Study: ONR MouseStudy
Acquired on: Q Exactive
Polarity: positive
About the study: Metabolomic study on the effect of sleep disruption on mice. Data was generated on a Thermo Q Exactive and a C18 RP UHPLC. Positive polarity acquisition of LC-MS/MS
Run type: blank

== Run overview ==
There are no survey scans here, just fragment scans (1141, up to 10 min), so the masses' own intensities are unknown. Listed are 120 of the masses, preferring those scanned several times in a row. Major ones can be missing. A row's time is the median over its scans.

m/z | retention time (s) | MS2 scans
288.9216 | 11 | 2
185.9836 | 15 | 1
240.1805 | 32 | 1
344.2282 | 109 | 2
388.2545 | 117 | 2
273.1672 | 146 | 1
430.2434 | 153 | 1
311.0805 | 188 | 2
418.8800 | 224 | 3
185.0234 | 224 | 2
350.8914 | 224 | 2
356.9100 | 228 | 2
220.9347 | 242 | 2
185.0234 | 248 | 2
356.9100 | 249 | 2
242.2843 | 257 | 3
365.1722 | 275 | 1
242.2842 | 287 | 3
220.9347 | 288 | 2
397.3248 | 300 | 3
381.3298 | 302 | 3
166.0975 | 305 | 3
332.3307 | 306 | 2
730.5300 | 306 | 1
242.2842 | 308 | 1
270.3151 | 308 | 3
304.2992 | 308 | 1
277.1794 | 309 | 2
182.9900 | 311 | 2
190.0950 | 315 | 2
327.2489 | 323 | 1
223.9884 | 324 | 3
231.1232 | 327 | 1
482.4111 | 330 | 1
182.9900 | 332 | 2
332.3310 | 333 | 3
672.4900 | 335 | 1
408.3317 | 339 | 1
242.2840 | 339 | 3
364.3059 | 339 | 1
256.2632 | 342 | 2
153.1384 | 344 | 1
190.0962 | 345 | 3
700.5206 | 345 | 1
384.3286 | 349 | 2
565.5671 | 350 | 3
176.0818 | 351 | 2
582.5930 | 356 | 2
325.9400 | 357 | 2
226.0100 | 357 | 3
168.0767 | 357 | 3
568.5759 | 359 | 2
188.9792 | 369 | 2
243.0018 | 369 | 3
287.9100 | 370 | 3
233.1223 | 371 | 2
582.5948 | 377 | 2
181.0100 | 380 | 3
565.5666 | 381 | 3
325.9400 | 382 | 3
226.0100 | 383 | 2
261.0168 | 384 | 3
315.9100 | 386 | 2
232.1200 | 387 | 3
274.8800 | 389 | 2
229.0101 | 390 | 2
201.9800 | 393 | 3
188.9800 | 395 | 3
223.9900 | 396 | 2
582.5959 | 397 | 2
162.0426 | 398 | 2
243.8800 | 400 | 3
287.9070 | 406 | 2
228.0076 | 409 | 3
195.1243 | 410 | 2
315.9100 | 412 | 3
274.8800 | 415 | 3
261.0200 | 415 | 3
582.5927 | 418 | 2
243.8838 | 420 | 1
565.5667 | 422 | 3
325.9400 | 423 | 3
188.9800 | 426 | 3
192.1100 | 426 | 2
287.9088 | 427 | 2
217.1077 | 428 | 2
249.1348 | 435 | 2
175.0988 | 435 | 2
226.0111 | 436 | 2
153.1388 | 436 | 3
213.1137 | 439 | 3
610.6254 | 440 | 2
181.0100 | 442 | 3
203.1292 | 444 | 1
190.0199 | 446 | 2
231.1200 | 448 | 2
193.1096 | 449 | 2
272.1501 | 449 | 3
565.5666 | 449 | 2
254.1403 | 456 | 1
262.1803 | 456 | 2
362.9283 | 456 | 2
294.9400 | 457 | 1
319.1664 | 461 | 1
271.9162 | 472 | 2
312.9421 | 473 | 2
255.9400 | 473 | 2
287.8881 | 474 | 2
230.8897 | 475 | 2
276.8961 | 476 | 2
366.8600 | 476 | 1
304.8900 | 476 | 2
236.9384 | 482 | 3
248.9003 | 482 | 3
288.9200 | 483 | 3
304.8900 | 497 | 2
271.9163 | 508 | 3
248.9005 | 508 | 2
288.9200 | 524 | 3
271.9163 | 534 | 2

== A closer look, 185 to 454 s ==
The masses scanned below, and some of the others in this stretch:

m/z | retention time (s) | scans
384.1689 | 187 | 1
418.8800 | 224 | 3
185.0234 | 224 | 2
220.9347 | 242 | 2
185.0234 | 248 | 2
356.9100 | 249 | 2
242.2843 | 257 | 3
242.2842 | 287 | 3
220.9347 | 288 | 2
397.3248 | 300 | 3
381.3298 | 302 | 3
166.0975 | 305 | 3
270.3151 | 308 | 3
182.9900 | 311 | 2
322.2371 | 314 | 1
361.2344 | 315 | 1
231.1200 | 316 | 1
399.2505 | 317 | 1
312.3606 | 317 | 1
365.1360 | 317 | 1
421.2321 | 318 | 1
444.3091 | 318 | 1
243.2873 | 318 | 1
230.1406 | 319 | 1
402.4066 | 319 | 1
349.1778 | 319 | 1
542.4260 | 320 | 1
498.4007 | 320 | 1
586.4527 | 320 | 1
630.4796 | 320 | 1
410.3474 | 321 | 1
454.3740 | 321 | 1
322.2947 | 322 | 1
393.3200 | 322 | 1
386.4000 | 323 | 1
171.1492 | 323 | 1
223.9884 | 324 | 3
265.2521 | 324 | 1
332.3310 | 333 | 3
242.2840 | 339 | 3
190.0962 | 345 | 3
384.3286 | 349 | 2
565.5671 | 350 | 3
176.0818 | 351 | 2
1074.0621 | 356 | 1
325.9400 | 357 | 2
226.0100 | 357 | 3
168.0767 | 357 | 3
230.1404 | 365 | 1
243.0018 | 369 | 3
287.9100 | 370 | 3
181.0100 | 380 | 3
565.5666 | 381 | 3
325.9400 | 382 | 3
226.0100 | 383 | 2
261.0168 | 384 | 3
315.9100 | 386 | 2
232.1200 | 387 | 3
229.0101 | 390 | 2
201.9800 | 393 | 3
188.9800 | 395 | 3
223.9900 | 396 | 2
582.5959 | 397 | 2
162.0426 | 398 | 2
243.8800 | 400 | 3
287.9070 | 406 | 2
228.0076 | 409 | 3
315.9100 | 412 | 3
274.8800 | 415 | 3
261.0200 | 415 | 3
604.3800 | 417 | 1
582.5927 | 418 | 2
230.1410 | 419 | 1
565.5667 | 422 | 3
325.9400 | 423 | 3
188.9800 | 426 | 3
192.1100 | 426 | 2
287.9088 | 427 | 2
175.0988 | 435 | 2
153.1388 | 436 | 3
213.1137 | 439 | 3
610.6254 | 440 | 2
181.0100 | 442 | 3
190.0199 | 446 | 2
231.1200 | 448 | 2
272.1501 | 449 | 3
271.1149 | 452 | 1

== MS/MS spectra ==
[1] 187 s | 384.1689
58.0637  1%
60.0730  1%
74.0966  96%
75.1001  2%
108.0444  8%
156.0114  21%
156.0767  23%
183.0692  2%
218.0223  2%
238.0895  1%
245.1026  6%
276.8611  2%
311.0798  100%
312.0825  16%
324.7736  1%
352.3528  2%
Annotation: By mass alone: 156.0767 C6H10N3O2+, 108.0444 C6H6NO+, 74.0966 C4H12N+. No formula scored well. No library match.

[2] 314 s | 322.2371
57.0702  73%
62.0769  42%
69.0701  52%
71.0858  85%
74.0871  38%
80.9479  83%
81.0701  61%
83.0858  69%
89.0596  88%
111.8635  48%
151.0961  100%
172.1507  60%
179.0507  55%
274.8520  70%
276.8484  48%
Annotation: Tentative composition C19H32NO3+.

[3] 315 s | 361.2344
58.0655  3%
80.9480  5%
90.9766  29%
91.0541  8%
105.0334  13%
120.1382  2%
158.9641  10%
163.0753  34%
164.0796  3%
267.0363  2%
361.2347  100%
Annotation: Tentative composition C20H34NaO4+. This scan alone may not settle the call.
Annotated peaks:
- 361.2347 precursor
- 163.0753 C10H11O2+
- 105.0334 C7H5O+
- 91.0541 C7H7+

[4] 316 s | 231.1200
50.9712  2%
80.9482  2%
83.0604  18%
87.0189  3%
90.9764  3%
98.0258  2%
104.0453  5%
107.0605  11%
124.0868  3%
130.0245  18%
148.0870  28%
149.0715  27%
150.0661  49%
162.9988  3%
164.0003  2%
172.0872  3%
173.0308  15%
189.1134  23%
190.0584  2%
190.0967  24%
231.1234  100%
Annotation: By mass alone: 148.0870 C8H10N3+, 124.0868 C6H10N3+, 107.0605 C6H7N2+, 83.0604 C4H7N2+. No formula scored well. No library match.

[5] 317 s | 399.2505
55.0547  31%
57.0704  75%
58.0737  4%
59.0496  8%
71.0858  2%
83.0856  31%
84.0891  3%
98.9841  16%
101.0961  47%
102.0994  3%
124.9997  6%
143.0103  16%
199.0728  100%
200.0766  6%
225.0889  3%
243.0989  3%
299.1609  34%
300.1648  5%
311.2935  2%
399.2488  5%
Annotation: [M+H]+ of C18H39O7P: Tri(butoxyethyl)phosphate, CCCCOCCOP(=O)(OCCOCCCC)OCCOCCCC. Likely class: Organic phosphoric acids and derivatives.
Annotated peaks:
- 399.2488 precursor
- 299.1609 C12H28O6P+ from *OP(=O)(OCCOCCCC)OCCOCCCC
- 199.0728 C6H16O5P+
- 143.0103 C2H8O5P+
- 124.9997 C2H6O4P+
- 101.0961 C6H13O+ from *CCOCCCC
- 98.9841 H4O4P+
- 83.0856 C6H11+
- 59.0496 C3H7O+
- 57.0704 C4H9+ from *CCCC
- 55.0547 C4H7+
Candidates for C18H39O7P [M+H]+, with the chance of each:
- Tri(butoxyethyl)phosphate, CCCCOCCOP(=O)(OCCOCCCC)OCCOCCCC 0.97
- something else 0.03

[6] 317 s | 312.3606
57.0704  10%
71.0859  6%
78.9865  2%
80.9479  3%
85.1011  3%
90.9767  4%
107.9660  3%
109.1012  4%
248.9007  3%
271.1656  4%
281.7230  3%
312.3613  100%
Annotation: By mass alone: 109.1012 C8H13+, 85.1011 C6H13+, 71.0859 C5H11+, 57.0704 C4H9+. No formula scored well. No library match.

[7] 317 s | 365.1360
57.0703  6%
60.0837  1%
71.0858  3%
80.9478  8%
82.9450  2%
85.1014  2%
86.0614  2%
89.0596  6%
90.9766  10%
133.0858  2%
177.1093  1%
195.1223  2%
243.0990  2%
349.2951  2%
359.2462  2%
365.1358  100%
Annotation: Ion formula C20H22NaO5+; adduct and structure open. This ion alone may not settle the call.

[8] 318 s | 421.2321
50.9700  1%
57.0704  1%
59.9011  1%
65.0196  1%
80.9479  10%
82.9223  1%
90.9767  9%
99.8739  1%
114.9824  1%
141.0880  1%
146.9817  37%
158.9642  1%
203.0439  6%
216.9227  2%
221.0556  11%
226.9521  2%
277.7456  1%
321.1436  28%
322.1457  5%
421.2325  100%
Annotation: Comes out with scan 5, and together they fit one molecule, C18H39O7P, as [M+H]+ there and [M+Na]+ here. Likely Tri(butoxyethyl)phosphate, CCCCOCCOP(=O)(OCCOCCCC)OCCOCCCC (C18H39O7P, [M+Na]+). Likely class: Organic phosphoric acids and derivatives.
Annotated peaks:
- 421.2325 precursor
- 321.1436 C12H27NaO6P+ loss of C6H12O
- 221.0556 C6H15NaO5P+
- 203.0439 C6H13NaO4P+
- 146.9817 C2H5NaO4P+
- 141.0880 C6H14NaO2+
Candidates for C18H39O7P [M+Na]+, with the chance of each:
- Tri(butoxyethyl)phosphate, CCCCOCCOP(=O)(OCCOCCCC)OCCOCCCC 0.86
- something else 0.14

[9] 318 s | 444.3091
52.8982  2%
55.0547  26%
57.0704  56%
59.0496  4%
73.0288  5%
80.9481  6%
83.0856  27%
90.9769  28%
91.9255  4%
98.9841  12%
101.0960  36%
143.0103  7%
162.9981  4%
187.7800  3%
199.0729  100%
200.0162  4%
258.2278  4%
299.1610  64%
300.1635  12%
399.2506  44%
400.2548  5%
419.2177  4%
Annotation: C20H47NO7P+; most likely C20H43O7P as [M+NH4]+. No structure assigned. Likely class: Organic phosphoric acids and derivatives.
Annotated peaks:
- 399.2506 C18H40O7P+ loss of C2H7N
- 299.1610 C12H28O6P+ loss of C8H19NO
- 199.0729 C6H16O5P+
- 143.0103 C2H8O5P+
- 101.0960 C6H13O+
- 98.9841 H4O4P+
- 83.0856 C6H11+
- 73.0288 C3H5O2+
- 57.0704 C4H9+
- 55.0547 C4H7+

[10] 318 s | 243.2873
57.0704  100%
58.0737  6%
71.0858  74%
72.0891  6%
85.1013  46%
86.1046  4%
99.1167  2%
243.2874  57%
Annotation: Ion formula C16H36N+; adduct and structure open. What was isolated is the M+1 isotope of that ion.

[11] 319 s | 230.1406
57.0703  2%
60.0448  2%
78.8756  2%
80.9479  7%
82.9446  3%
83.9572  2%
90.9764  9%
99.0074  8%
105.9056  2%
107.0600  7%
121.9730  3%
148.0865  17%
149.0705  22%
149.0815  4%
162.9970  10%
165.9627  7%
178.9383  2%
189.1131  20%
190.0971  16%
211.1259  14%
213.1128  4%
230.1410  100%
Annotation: Tentative composition C12H16N5+.

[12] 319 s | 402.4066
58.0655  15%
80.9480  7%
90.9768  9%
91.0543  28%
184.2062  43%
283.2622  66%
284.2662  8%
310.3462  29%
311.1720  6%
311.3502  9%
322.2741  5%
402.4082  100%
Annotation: By mass alone: 91.0543 C7H7+, 58.0655 C3H8N+. Often a marker: 91.0543 (benzyl or tropylium); isomers are possible. No formula scored well. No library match.

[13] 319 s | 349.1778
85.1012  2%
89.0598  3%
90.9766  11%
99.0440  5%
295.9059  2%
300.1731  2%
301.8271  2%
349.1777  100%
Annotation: By mass alone: 99.0440 C5H7O2+, 89.0598 C4H9O2+, 85.1012 C6H13+. Often a marker: 89.0598 (polyethylene glycol unit); isomers are possible. No formula scored well. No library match.

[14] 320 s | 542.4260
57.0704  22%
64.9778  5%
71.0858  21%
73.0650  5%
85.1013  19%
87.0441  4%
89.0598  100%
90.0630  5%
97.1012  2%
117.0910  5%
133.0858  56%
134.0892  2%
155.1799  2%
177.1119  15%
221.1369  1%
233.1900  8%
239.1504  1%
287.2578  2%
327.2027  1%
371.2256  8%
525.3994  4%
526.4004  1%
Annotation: [M+NH4]+ of C27H56O9; a weak lead is CCCCCCCCCCCOCCOCCOCCOCCOCCOCCOCCOCCO or something close to it. Likely class: Organooxygen compounds.
Annotated peaks:
- 525.3994 C27H57O9+ loss of NH3
- 233.1900 C16H25O+
- 177.1119 C8H17O4+
- 133.0858 C6H13O3+
- 117.0910 C6H13O2+
- 89.0598 C4H9O2+
- 85.1013 C6H13+
- 73.0650 C4H9O+
- 71.0858 C5H11+
- 57.0704 C4H9+

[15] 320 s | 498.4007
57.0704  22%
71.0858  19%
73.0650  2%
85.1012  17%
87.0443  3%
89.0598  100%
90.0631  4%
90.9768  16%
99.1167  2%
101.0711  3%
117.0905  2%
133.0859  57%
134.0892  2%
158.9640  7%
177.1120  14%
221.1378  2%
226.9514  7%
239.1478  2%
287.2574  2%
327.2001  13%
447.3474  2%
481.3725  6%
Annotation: [M+NH4]+ of C25H52O8; a weak lead is CCCCCCCCCCCOCCOCCOCCOCCOCCOCCOCCO or something close to it. Likely class: Organooxygen compounds.
Annotated peaks:
- 481.3725 C25H53O8+ loss of NH3
- 327.2001 C14H31O8+ loss of C11H25N
- 177.1120 C8H17O4+
- 133.0859 C6H13O3+
- 89.0598 C4H9O2+
- 85.1012 C6H13+
- 71.0858 C5H11+
- 57.0704 C4H9+

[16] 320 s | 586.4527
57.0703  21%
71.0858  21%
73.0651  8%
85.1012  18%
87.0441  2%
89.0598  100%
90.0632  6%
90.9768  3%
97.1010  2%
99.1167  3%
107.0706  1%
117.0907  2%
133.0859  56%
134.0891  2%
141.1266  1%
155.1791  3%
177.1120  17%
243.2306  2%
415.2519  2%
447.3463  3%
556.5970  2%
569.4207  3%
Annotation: [M+NH4]+ of C29H60O10; a weak lead is CCCCCCCCCCCOCCOCCOCCOCCOCCOCCOCCOCCOCCO or something close to it. Likely class: Organooxygen compounds.
Annotated peaks:
- 177.1120 C8H17O4+
- 133.0859 C6H13O3+
- 89.0598 C4H9O2+
- 85.1012 C6H13+
- 73.0651 C4H9O+
- 71.0858 C5H11+
- 57.0703 C4H9+

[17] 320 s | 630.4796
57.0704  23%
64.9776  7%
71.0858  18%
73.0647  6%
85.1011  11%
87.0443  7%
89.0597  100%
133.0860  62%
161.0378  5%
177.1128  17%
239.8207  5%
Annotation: [M+NH4]+ of C31H64O11; a weak lead is CCCCCCCCCCCOCCOCCOCCOCCOCCOCCOCCOCCOCCOCCO or something close to it. Likely class: Organooxygen compounds.
Annotated peaks:
- 177.1128 C8H17O4+
- 133.0860 C6H13O3+
- 89.0597 C4H9O2+
- 87.0443 C4H7O2+
- 85.1011 C6H13+
- 73.0647 C4H9O+
- 71.0858 C5H11+
- 57.0704 C4H9+

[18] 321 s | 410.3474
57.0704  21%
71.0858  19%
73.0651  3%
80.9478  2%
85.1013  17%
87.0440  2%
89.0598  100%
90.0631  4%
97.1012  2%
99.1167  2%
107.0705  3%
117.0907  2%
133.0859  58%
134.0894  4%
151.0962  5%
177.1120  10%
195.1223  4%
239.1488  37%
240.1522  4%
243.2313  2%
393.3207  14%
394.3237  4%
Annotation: [M+NH4]+ of C21H44O6; a weak lead is 2-[2-[2-[2-(2-undecoxyethoxy)ethoxy]ethoxy]ethoxy]ethanol, CCCCCCCCCCCOCCOCCOCCOCCOCCO or something close to it. Likely class: Organooxygen compounds.
Annotated peaks:
- 393.3207 C21H45O6+ loss of NH3
- 239.1488 C10H23O6+ loss of C11H25N
- 195.1223 C8H19O5+
- 151.0962 C6H15O4+
- 85.1013 C6H13+
- 71.0858 C5H11+
- 57.0704 C4H9+

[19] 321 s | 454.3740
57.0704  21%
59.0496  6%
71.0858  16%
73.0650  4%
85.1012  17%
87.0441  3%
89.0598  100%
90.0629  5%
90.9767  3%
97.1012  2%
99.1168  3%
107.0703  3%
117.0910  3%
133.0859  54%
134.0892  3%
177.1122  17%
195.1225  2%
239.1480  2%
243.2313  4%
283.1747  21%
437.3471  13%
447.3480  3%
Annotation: [M+NH4]+ of C23H48O7; a weak lead is CCCCCCCCCCCOCCOCCOCCOCCOCCOCCO or something close to it. Likely class: Organooxygen compounds.
Annotated peaks:
- 437.3471 C23H49O7+ loss of NH3
- 283.1747 C12H27O7+ loss of C11H25N
- 243.2313 C15H31O2+
- 177.1122 C8H17O4+
- 133.0859 C6H13O3+
- 89.0598 C4H9O2+
- 85.1012 C6H13+
- 71.0858 C5H11+
- 59.0496 C3H7O+
- 57.0704 C4H9+

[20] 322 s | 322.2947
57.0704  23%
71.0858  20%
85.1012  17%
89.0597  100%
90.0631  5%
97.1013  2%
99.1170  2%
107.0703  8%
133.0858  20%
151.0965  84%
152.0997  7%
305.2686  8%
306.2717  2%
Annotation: Likely 2-[2-(2-undecoxyethoxy)ethoxy]ethanol, CCCCCCCCCCCOCCOCCOCCO or a close isomer (C17H36O4, [M+NH4]+). Likely class: Organooxygen compounds.
Annotated peaks:
- 305.2686 C17H37O4+ loss of NH3
- 151.0965 C6H15O4+ loss of C11H25N
- 107.0703 C4H11O3+
- 85.1012 C6H13+
- 71.0858 C5H11+
- 57.0704 C4H9+

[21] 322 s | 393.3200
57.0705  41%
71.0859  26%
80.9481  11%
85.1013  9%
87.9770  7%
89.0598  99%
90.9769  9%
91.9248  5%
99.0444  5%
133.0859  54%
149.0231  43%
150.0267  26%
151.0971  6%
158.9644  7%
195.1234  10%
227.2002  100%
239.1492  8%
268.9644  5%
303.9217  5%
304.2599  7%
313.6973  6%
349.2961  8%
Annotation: Appears at about the same time as scan 18, and together they fit one molecule, C21H44O6, as [M+NH4]+ there and [M+H]+ here. So this ion is probably C21H45O6+.
Annotated peaks:
- 349.2961 C19H41O5+ loss of C2H4O
- 239.1492 C10H23O6+ loss of C11H22
- 195.1234 C8H19O5+ loss of C13H26O
- 151.0971 C6H15O4+
- 99.0444 C5H7O2+
- 85.1013 C6H13+
- 71.0859 C5H11+
- 57.0705 C4H9+
Candidates for C21H44O6 [M+H]+, with the chance of each:
- 2-[2-[2-[2-(2-undecoxyethoxy)ethoxy]ethoxy]ethoxy]ethanol, CCCCCCCCCCCOCCOCCOCCOCCOCCO 0.44
- CCCCCCCC(C)CCOCCOCCOCCOCCOCCO 0.06
- CCCCCCC(C)CCCOCCOCCOCCOCCOCCO 0.06
- CCCCCC(C)CCCCOCCOCCOCCOCCOCCO 0.03
- CCCCC(C)CCCCCOCCOCCOCCOCCOCCO 0.03
- something else 0.38

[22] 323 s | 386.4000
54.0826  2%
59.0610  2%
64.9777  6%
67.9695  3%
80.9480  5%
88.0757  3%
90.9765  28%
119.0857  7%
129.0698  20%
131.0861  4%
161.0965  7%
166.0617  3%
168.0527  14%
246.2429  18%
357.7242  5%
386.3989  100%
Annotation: Tentative composition C24H52NO2+. This scan alone may not settle the call.

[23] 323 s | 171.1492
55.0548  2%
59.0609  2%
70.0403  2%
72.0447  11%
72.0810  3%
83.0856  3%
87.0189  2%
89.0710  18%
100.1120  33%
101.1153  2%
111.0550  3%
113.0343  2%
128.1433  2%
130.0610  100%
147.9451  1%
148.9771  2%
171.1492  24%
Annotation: C9H19N2O+; most likely C9H18N2O as [M+H]+. No structure assigned. Some main peaks are unassigned, so the spectrum may be mixed.

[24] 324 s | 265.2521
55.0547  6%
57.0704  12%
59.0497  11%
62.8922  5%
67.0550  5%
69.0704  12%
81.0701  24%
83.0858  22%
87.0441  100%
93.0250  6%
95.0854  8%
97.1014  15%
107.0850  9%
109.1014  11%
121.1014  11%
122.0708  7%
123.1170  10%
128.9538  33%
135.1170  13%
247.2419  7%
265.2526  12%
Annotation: Tentative composition C18H33O+.

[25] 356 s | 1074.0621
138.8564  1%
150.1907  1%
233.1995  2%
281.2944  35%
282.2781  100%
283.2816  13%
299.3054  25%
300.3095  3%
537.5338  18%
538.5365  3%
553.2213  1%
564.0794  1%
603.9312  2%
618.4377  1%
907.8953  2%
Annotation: Tentative composition C68H137N4O4+.
Annotated peaks:
- 299.3054 C18H39N2O+
- 281.2944 C18H37N2+

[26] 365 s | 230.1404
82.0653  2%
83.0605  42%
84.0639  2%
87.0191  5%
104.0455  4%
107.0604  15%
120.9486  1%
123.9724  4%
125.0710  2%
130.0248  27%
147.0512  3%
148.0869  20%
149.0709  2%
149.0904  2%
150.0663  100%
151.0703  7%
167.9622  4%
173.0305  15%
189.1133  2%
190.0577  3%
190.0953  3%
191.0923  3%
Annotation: Tentative composition C12H16N5+. This spectrum alone may not be enough to confirm it. Some main peaks are unassigned, so the spectrum may be mixed.

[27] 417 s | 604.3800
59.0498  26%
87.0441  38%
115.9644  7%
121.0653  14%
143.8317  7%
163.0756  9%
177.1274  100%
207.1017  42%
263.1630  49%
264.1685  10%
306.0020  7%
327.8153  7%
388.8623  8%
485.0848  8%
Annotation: By mass alone: 121.0653 C8H9O+, 87.0441 C4H7O2+, 59.0498 C3H7O+. No formula scored well. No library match.

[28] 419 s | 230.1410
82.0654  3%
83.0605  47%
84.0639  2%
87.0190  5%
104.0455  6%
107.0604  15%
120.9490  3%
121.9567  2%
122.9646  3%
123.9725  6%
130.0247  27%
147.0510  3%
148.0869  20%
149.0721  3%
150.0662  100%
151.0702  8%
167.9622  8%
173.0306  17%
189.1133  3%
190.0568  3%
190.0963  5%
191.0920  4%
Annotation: By mass alone: 148.0869 C8H10N3+, 107.0604 C6H7N2+, 83.0605 C4H7N2+. No formula scored well. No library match.

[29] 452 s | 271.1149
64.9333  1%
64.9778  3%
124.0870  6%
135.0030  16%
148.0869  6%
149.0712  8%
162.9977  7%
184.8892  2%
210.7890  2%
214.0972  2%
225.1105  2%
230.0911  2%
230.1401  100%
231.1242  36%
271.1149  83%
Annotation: By mass alone: 148.0869 C8H10N3+, 124.0870 C6H10N3+. No formula scored well. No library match.

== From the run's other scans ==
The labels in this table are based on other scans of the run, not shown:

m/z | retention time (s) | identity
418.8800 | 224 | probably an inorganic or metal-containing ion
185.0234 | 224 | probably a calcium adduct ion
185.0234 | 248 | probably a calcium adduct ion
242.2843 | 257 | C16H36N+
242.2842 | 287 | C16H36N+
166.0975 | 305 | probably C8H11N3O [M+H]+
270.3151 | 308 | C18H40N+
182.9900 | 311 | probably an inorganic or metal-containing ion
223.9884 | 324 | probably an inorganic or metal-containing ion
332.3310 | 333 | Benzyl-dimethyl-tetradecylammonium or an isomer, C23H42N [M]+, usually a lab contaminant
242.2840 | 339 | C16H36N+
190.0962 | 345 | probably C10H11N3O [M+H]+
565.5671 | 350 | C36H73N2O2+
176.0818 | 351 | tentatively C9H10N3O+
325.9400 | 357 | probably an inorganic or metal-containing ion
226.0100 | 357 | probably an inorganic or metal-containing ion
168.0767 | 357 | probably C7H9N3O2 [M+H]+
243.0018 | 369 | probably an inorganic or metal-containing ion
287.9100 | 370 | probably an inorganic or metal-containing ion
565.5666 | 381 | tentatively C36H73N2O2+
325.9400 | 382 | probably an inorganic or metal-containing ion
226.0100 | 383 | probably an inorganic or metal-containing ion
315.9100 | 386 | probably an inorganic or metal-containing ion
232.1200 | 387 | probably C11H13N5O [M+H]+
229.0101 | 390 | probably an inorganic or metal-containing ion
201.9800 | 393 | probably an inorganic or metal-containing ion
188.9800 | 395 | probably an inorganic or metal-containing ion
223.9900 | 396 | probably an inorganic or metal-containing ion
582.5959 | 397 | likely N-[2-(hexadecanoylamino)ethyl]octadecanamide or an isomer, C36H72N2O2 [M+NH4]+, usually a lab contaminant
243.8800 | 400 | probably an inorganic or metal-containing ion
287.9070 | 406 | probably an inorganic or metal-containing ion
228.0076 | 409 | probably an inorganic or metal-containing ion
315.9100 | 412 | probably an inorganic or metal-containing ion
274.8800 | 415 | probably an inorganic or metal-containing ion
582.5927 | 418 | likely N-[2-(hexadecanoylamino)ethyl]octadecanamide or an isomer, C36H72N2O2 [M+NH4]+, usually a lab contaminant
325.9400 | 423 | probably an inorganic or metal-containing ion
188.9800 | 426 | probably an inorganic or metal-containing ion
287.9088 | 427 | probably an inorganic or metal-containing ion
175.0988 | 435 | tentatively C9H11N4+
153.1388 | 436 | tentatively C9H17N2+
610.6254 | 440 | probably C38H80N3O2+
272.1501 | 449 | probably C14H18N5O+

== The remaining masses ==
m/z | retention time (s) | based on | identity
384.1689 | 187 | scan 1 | no label
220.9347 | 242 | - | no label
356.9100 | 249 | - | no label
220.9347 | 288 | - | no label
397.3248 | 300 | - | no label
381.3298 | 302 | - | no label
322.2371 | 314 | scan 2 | tentatively C19H32NO3+
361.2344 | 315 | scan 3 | tentatively C20H34NaO4+
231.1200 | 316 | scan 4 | no label
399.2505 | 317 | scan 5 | Tri(butoxyethyl)phosphate, C18H39O7P [M+H]+, usually a lab contaminant
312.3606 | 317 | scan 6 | no label
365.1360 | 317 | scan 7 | probably C20H22NaO5+
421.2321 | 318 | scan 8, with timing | probably [M+Na]+ of the molecule that gives 399.2505 (Tri(butoxyethyl)phosphate), usually a lab contaminant
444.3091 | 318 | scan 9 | probably C20H43O7P [M+NH4]+
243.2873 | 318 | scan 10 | perhaps an isotope peak of C16H36N+
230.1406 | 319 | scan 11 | tentatively C12H16N5+
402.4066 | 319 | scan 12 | no label
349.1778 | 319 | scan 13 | no label
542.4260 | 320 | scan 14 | tentatively CCCCCCCCCCCOCCOCCOCCOCCOCCOCCOCCOCCO or an isomer, C27H56O9 [M+NH4]+, usually a lab contaminant
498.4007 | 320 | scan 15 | tentatively CCCCCCCCCCCOCCOCCOCCOCCOCCOCCOCCO or an isomer, C25H52O8 [M+NH4]+, usually a lab contaminant
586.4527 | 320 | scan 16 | tentatively CCCCCCCCCCCOCCOCCOCCOCCOCCOCCOCCOCCOCCO or an isomer, C29H60O10 [M+NH4]+, usually a lab contaminant
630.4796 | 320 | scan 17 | tentatively CCCCCCCCCCCOCCOCCOCCOCCOCCOCCOCCOCCOCCOCCO or an isomer, C31H64O11 [M+NH4]+, usually a lab contaminant
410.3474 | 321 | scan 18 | tentatively 2-[2-[2-[2-(2-undecoxyethoxy)ethoxy]ethoxy]ethoxy]ethanol or an isomer, C21H44O6 [M+NH4]+, usually a lab contaminant
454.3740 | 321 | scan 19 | tentatively CCCCCCCCCCCOCCOCCOCCOCCOCCOCCO or an isomer, C23H48O7 [M+NH4]+, usually a lab contaminant
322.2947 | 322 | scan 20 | likely 2-[2-(2-undecoxyethoxy)ethoxy]ethanol or an isomer, C17H36O4 [M+NH4]+, usually a lab contaminant
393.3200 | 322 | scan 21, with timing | probably [M+H]+ of the molecule that gives 410.3474 (C21H44O6), usually a lab contaminant
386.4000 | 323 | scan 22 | tentatively C24H52NO2+
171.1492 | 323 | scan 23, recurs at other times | probably C9H18N2O [M+H]+ (the spectrum may be mixed) (perhaps background, or a peak's tail)
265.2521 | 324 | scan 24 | tentatively C18H33O+
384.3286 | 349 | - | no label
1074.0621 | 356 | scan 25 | tentatively C68H137N4O4+
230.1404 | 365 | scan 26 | tentatively C12H16N5+ (the spectrum may be mixed)
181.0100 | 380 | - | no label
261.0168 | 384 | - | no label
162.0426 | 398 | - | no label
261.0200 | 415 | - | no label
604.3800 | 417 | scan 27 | no label
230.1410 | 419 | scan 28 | no label
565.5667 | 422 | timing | probably [M+H]+ of the molecule that gives 582.5927 (likely N-[2-(hexadecanoylamino)ethyl]octadecanamide or an isomer), usually a lab contaminant
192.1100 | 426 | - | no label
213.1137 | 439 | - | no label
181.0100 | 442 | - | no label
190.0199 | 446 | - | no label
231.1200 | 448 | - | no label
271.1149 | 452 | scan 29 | no label

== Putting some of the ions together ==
- At 317 s, 2 masses probably come from one molecule, Tri(butoxyethyl)phosphate (C18H39O7P), usually a lab contaminant: 399.2505 [M+H]+ and 421.2321 [M+Na]+.
- At 321 s, 2 masses probably come from one molecule, tentatively 2-[2-[2-[2-(2-undecoxyethoxy)ethoxy]ethoxy]ethoxy]ethanol or an isomer (C21H44O6), usually a lab contaminant: 410.3474 [M+NH4]+ and 393.3200 [M+H]+.
- At 418 s, 2 masses probably come from one molecule, likely N-[2-(hexadecanoylamino)ethyl]octadecanamide or an isomer (C36H72N2O2), usually a lab contaminant: 582.5927 [M+NH4]+ and 565.5667 [M+H]+.